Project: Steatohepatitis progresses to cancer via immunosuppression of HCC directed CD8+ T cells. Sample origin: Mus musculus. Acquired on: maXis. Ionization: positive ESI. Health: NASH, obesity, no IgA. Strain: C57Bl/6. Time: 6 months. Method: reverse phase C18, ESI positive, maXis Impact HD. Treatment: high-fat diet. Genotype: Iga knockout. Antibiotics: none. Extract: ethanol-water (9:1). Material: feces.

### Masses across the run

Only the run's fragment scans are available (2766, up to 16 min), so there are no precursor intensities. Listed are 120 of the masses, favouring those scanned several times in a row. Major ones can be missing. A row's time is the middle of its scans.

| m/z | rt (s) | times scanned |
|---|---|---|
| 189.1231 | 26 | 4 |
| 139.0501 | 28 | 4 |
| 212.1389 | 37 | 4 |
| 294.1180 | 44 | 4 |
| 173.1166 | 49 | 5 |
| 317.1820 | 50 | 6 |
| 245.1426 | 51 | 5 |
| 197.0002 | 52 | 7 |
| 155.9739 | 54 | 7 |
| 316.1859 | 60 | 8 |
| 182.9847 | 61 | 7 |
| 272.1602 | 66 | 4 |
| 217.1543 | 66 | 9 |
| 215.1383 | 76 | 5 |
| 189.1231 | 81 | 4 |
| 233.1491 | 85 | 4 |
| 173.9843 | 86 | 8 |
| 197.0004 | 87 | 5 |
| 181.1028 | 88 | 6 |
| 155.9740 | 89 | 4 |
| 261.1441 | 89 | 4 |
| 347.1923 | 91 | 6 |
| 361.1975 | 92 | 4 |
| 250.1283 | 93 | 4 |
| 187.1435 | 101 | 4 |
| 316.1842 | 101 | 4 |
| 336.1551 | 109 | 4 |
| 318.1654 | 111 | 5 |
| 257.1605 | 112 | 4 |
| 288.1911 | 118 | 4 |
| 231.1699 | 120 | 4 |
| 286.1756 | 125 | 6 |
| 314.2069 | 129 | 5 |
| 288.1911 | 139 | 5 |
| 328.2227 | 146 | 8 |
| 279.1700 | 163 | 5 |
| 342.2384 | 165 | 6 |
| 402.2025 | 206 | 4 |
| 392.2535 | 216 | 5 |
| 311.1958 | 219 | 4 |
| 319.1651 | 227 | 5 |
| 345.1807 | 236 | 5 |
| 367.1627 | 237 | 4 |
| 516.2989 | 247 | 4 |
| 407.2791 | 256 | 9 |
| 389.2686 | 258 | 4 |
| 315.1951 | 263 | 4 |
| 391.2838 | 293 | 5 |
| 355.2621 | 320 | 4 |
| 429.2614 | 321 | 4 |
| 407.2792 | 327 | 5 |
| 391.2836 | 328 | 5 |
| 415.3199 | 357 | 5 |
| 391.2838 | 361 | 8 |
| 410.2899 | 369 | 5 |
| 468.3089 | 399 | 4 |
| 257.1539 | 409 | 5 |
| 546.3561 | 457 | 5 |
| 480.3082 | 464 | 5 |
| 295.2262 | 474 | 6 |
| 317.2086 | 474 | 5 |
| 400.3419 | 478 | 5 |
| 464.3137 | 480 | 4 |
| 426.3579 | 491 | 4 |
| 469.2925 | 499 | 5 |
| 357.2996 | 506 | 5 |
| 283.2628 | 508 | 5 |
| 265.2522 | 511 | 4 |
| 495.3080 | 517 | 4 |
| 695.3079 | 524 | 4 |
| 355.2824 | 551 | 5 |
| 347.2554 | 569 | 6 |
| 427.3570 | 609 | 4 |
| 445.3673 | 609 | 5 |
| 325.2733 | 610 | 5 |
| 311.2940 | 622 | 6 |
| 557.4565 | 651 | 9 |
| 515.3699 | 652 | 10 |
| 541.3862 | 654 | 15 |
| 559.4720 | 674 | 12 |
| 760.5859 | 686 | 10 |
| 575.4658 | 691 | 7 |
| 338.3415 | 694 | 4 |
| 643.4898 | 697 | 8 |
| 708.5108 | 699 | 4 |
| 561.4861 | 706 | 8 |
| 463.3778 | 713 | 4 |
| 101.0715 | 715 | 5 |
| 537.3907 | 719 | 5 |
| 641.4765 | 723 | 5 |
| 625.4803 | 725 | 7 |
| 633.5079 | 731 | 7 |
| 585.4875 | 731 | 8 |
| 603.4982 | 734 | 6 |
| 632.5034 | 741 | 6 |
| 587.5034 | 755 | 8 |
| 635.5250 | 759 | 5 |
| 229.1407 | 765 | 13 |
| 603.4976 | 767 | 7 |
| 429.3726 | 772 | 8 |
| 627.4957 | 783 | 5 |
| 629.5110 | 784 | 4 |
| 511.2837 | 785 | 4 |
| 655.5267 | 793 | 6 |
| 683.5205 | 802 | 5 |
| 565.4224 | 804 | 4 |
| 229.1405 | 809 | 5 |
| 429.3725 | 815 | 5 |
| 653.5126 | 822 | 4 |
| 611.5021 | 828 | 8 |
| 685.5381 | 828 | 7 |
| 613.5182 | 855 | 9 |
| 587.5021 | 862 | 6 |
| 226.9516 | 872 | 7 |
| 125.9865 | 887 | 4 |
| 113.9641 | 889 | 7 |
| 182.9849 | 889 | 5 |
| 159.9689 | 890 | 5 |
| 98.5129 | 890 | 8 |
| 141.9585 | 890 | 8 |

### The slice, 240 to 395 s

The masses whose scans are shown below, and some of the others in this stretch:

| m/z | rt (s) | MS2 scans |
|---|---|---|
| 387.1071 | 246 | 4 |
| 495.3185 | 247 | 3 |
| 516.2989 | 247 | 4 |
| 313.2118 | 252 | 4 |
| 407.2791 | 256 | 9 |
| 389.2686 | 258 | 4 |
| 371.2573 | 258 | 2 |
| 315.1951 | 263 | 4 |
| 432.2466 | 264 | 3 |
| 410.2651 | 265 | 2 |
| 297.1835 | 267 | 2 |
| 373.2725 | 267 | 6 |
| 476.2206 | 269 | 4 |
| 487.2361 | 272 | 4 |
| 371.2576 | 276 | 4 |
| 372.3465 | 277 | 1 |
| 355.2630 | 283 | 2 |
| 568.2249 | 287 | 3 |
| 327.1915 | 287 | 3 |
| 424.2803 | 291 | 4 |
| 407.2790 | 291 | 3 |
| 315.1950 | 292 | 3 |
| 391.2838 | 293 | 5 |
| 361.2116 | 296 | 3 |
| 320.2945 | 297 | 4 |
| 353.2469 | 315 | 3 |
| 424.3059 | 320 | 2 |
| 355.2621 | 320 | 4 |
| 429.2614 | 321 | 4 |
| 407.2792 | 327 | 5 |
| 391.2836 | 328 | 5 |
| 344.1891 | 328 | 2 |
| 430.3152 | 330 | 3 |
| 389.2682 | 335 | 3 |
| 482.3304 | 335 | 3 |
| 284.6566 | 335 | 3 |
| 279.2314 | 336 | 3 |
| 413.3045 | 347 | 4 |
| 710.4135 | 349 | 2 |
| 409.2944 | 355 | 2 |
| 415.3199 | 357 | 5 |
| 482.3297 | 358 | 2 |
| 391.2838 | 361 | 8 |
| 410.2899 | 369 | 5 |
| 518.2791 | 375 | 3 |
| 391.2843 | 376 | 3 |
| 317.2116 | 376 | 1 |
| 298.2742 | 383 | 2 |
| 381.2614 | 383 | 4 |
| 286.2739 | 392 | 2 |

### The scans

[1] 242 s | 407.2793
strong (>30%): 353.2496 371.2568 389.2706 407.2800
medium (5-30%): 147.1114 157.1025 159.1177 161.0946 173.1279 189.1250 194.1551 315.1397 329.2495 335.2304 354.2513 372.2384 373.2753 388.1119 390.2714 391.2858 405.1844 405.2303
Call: Ion formula C24H39O5+; adduct and structure open.

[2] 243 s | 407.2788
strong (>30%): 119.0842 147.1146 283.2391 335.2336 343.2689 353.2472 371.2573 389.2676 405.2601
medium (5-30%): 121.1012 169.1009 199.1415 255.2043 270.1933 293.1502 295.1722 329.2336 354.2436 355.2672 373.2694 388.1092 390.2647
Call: Likely formula C24H38O5 ([M+H]+, ion C24H39O5+).

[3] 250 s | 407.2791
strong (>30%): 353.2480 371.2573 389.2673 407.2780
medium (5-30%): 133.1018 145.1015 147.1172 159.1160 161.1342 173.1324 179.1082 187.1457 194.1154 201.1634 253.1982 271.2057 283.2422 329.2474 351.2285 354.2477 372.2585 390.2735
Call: Ion formula C24H39O5+; adduct and structure open.
Assigned peaks: 133.1018 C10H13+ | 145.1015 C11H13+ | 147.1172 C11H15+ | 159.1160 C12H15+ | 173.1324 C13H17+ | 201.1634 C15H21+ | 271.2057 C19H27O+ | 283.2422 C21H31+ | 329.2474 C22H33O2+ loss of C2H6O3 | 353.2480 C24H33O2+ loss of 3 H2O | 371.2573 C24H35O3+ loss of 2 H2O | 389.2673 C24H37O4+ loss of H2O | 407.2780 precursor

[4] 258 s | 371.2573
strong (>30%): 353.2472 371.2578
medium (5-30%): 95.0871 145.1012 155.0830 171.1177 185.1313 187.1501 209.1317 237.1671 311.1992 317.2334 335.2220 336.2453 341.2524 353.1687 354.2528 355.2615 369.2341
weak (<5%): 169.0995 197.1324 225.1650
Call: This mass peaks at the same time as that of scan 2, and together they fit one molecule, C24H38O5, as [M+H]+ there and [M+H-2H2O]+ here. So this ion is probably C24H35O3+.
Assigned peaks: 145.1012 C11H13+ | 171.1177 C13H15+ | 197.1324 C15H17+ | 209.1317 C16H17+ | 311.1992 C21H27O2+ loss of C3H8O | 353.2472 C24H33O2+ loss of H2O | 371.2578 precursor

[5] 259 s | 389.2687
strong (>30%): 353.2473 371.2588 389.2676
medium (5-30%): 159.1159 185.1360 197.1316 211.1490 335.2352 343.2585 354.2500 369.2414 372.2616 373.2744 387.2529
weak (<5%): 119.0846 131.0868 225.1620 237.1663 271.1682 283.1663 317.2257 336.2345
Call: This mass peaks at the same time as that of scan 2, and the two masses fit one molecule, C24H38O5, as [M+H]+ there and [M+H-H2O]+ here. The ion is then C24H37O4+.
Assigned peaks: 119.0846 C9H11+ | 159.1159 C12H15+ | 197.1316 C15H17+ | 211.1490 C16H19+ | 271.1682 C18H23O2+ | 317.2257 C24H29+ | 335.2352 C24H31O+ loss of 3 H2O | 353.2473 C24H33O2+ loss of 2 H2O | 371.2588 C24H35O3+ loss of H2O | 389.2676 precursor

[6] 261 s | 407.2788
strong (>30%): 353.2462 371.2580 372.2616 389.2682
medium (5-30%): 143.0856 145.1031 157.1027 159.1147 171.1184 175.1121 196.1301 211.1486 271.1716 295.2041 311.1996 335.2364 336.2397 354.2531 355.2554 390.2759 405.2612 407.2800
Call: Ion formula C24H39O5+; adduct and structure open. Class: Steroids and steroid derivatives.
Assigned peaks: 143.0856 C11H11+ | 175.1121 C12H15O+ | 211.1486 C16H19+ | 295.2041 C21H27O+ | 311.1996 C21H27O2+ | 335.2364 C24H31O+ | 353.2462 C24H33O2+ loss of 3 H2O | 371.2580 C24H35O3+ loss of 2 H2O | 389.2682 C24H37O4+ loss of H2O | 390.2759 C24H38O4+• | 407.2800 precursor

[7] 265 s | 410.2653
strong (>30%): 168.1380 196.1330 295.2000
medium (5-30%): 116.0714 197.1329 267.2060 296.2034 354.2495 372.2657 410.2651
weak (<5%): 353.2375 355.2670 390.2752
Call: Likely formula C21H35N3O5 ([M+H]+, ion C21H36N3O5+). Class: Carboxylic acids and derivatives.
Assigned peaks: 116.0714 C5H10NO2+ | 168.1380 C10H18NO+ | 196.1330 C11H18NO2+ | 197.1329 C15H17+ | 267.2060 C15H27N2O2+ | 295.2000 C16H27N2O3+ | 410.2651 precursor

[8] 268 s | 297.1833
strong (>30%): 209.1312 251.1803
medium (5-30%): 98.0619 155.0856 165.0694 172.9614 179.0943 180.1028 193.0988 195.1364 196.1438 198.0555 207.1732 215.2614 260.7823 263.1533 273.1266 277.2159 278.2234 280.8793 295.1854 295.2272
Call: Ion formula probably C20H25O2+. A better scan would help confirm this.

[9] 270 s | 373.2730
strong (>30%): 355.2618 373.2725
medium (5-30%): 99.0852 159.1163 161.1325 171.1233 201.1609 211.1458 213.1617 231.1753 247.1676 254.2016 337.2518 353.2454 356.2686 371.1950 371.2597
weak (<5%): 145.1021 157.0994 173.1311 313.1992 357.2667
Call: Ion formula C24H37O3+; adduct and structure open. Class: Steroids and steroid derivatives.
Assigned peaks: 145.1021 C11H13+ | 159.1163 C12H15+ | 161.1325 C12H17+ | 231.1753 C16H23O+ | 337.2518 C24H33O+ loss of 2 H2O | 355.2618 C24H35O2+ loss of H2O | 373.2725 precursor

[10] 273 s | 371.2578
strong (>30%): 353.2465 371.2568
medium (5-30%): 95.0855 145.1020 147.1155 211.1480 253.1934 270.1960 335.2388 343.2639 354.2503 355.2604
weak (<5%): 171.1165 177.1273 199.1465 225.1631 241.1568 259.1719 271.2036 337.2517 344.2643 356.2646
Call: Ion formula C24H35O3+; adduct and structure open.
Assigned peaks: 95.0855 C7H11+ | 145.1020 C11H13+ | 171.1165 C13H15+ | 177.1273 C12H17O+ | 211.1480 C16H19+ | 225.1631 C17H21+ | 343.2639 C23H35O2+ loss of CO | 353.2465 C24H33O2+ loss of H2O | 371.2568 precursor

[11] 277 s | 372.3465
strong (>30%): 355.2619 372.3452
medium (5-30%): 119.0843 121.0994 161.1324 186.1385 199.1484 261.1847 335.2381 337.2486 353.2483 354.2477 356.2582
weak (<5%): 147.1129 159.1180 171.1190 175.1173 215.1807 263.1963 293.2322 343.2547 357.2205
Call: Low-mass fragments fit 161.1324 C12H17+, 147.1129 C6H15N2O2+.

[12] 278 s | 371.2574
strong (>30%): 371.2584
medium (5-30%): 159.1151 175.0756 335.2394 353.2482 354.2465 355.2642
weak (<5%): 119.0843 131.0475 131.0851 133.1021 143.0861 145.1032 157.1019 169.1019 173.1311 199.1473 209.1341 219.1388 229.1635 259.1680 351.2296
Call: Ion formula C24H35O3+; adduct and structure open.
Assigned peaks: 131.0851 C10H11+ | 133.1021 C10H13+ | 143.0861 C11H11+ | 157.1019 C12H13+ | 169.1019 C13H13+ | 175.0756 C11H11O2+ | 199.1473 C15H19+ | 219.1388 C14H19O2+ | 259.1680 C17H23O2+ | 353.2482 C24H33O2+ loss of H2O | 371.2584 precursor

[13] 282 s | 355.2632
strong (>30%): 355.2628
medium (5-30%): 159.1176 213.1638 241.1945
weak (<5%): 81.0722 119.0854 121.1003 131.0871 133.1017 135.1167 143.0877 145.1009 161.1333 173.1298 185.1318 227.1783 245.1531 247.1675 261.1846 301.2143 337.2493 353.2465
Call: Ion formula C24H35O2+; adduct and structure open. Class: Steroids and steroid derivatives.
Assigned peaks: 119.0854 C9H11+ | 121.1003 C9H13+ | 133.1017 C10H13+ | 135.1167 C10H15+ | 145.1009 C11H13+ | 159.1176 C12H15+ | 161.1333 C12H17+ | 185.1318 C14H17+ | 213.1638 C16H21+ | 227.1783 C17H23+ | 241.1945 C18H25+ | 245.1531 C16H21O2+ | 261.1846 C17H25O2+ loss of C7H10 | 355.2628 precursor

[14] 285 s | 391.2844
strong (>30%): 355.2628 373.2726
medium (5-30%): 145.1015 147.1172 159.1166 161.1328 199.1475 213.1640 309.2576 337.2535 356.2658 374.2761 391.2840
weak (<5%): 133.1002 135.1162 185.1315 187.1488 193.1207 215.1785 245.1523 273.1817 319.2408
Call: Ion formula C24H39O4+; adduct and structure open. Class: Steroids and steroid derivatives.
Assigned peaks: 135.1162 C10H15+ | 145.1015 C11H13+ | 147.1172 C11H15+ | 159.1166 C12H15+ | 161.1328 C12H17+ | 185.1315 C14H17+ | 199.1475 C15H19+ | 213.1640 C16H21+ | 245.1523 C16H21O2+ | 309.2576 C23H33+ | 319.2408 C24H31+ | 337.2535 C24H33O+ loss of 3 H2O | 355.2628 C24H35O2+ loss of 2 H2O | 373.2726 C24H37O3+ loss of H2O

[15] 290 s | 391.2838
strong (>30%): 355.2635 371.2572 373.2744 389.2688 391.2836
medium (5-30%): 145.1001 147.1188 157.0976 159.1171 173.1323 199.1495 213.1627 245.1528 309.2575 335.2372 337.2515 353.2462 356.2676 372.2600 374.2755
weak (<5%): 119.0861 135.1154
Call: Ion formula C24H39O4+; adduct and structure open. Class: Steroids and steroid derivatives.
Assigned peaks: 119.0861 C9H11+ | 145.1001 C11H13+ | 159.1171 C12H15+ | 173.1323 C13H17+ | 213.1627 C16H21+ | 245.1528 C16H21O2+ | 309.2575 C23H33+ | 337.2515 C24H33O+ loss of 3 H2O | 355.2635 C24H35O2+ loss of 2 H2O | 373.2744 C24H37O3+ loss of H2O | 391.2836 precursor

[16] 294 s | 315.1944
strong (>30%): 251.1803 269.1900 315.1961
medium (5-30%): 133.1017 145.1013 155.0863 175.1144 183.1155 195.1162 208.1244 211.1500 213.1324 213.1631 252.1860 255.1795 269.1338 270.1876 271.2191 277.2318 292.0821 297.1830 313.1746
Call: Ion formula C20H27O3+; adduct and structure open.
Candidates for C20H28O4 [M+H-H2O]+, with the chance of each: CC(C)(O)c1ccc2c(c1)C(O)CC1C(C)(C(=O)O)CCCC21C: 0.14 | not listed: 0.86
Assigned peaks: 133.1017 C10H13+ | 145.1013 C11H13+ | 155.0863 C12H11+ | 195.1162 C15H15+ | 208.1244 C16H16+• | 213.1631 C16H21+ | 251.1803 C19H23+ loss of CH2O2 + H2O | 269.1900 C19H25O+ loss of CH2O2 | 315.1961 precursor

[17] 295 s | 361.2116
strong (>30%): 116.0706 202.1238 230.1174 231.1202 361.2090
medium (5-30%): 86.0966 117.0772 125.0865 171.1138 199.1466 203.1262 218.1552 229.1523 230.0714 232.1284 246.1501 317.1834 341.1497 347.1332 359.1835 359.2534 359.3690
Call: Likely formula C20H28N2O4 ([M+H]+, ion C20H29N2O4+).
Assigned peaks: 86.0966 C5H12N+ | 116.0706 C5H10NO2+ | 230.1174 C14H16NO2+ | 361.2090 precursor

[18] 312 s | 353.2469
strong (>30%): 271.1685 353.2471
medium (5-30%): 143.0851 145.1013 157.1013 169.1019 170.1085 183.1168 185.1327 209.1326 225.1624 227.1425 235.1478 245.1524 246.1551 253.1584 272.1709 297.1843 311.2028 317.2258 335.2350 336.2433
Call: Ion formula C24H33O2+; adduct and structure open. Class: Steroids and steroid derivatives.
Assigned peaks: 143.0851 C11H11+ | 145.1013 C11H13+ | 157.1013 C12H13+ | 169.1019 C13H13+ | 170.1085 C13H14+• | 183.1168 C14H15+ | 185.1327 C14H17+ | 209.1326 C16H17+ | 227.1425 C16H19O+ | 235.1478 C18H19+ | 245.1524 C16H21O2+ | 253.1584 C18H21O+ | 271.1685 C18H23O2+ loss of C6H10 | 297.1843 C20H25O2+ loss of C4H8 | 317.2258 C24H29+ loss of 2 H2O | 336.2433 C24H32O+• | 353.2471 precursor

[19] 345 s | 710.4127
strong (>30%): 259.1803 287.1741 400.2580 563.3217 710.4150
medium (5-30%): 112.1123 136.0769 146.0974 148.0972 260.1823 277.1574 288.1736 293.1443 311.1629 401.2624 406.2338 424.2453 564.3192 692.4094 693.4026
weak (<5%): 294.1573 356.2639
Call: Low-mass fragments fit 148.0972 C6H14NO3+, 112.1123 C7H14N+.

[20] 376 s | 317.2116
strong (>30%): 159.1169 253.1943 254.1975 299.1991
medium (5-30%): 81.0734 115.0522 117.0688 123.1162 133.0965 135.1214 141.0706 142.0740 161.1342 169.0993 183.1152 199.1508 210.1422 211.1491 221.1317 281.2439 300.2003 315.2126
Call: Ion formula C20H29O3+; adduct and structure open.
Assigned peaks: 123.1162 C9H15+ | 141.0706 C11H9+ | 159.1169 C12H15+ | 221.1317 C17H17+ | 253.1943 C19H25+ loss of CH2O2 + H2O | 299.1991 C20H27O2+ loss of H2O

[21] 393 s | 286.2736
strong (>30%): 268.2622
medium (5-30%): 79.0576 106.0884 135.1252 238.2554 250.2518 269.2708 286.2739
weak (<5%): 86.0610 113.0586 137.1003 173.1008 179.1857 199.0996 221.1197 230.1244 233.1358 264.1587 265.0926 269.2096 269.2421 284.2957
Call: Likely formula C17H35NO2 ([M+H]+, ion C17H36NO2+).
Assigned peaks: 250.2518 C17H32N+ loss of 2 H2O | 268.2622 C17H34NO+ loss of H2O | 286.2739 precursor

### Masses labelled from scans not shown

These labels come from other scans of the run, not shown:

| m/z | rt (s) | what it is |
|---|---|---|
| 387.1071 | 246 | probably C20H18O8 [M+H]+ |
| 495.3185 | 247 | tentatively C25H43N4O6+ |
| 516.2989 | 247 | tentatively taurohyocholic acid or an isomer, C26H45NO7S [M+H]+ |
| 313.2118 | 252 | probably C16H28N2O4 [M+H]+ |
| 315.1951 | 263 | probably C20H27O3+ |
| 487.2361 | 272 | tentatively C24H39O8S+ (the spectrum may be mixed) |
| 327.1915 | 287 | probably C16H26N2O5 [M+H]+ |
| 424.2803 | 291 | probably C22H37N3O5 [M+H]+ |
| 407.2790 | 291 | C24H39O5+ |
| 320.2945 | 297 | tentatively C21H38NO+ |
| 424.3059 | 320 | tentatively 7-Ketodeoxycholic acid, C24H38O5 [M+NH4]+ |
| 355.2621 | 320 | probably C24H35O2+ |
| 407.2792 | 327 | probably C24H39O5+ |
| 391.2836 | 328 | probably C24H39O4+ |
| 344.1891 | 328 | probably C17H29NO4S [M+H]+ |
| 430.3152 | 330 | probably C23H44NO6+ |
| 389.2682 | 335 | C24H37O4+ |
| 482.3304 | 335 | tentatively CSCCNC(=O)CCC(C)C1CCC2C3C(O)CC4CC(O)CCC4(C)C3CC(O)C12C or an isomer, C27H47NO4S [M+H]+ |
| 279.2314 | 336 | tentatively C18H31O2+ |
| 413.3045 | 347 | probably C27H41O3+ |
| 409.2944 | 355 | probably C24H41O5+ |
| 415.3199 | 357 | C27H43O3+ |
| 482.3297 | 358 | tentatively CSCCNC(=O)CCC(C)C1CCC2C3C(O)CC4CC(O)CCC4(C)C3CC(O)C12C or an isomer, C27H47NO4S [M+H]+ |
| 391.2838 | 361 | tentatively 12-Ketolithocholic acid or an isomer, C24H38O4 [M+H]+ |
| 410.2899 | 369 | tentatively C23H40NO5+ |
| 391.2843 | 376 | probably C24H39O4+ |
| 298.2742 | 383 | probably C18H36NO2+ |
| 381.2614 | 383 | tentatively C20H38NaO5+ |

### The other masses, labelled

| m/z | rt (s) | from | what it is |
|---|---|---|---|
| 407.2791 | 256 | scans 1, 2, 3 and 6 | probably C24H38O5 [M+H]+ |
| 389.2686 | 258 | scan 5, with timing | probably [M+H-H2O]+ of the molecule that gives 407.2791 (C24H38O5) |
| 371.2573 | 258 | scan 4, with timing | probably [M+H-2H2O]+ of the molecule that gives 407.2791 (C24H38O5) |
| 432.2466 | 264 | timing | probably [M+Na]+ of the molecule that gives 410.2651 (C21H35N3O5) |
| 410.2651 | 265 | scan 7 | probably C21H35N3O5 [M+H]+ |
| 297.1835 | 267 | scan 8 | tentatively C20H25O2+ |
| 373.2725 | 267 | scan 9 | C24H37O3+ |
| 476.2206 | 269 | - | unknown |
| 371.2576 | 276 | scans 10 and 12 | C24H35O3+ |
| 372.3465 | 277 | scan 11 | unknown |
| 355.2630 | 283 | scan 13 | C24H35O2+ |
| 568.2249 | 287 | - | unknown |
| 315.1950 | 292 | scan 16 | C20H27O3+ |
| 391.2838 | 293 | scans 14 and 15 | C24H39O4+ |
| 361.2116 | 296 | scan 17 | probably C20H28N2O4 [M+H]+ |
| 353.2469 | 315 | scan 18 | C24H33O2+ |
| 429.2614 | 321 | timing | probably [M+Na]+ of the molecule that gives 424.3059 (tentatively 7-Ketodeoxycholic acid) |
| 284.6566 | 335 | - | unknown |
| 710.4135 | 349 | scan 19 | unknown |
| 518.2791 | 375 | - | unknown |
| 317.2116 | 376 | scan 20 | C20H29O3+ |
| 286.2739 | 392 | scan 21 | probably C17H35NO2 [M+H]+ |

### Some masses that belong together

- At 256 s, 3 masses probably come from one molecule, C24H38O5: 407.2791 [M+H]+, 389.2686 [M+H-H2O]+ and 371.2573 [M+H-2H2O]+.
- At 265 s, 2 masses probably come from one molecule, C21H35N3O5: 410.2651 [M+H]+ and 432.2466 [M+Na]+.
- At 320 s, 2 masses probably come from one molecule, tentatively 7-Ketodeoxycholic acid (C24H38O5): 424.3059 [M+NH4]+ and 429.2614 [M+Na]+.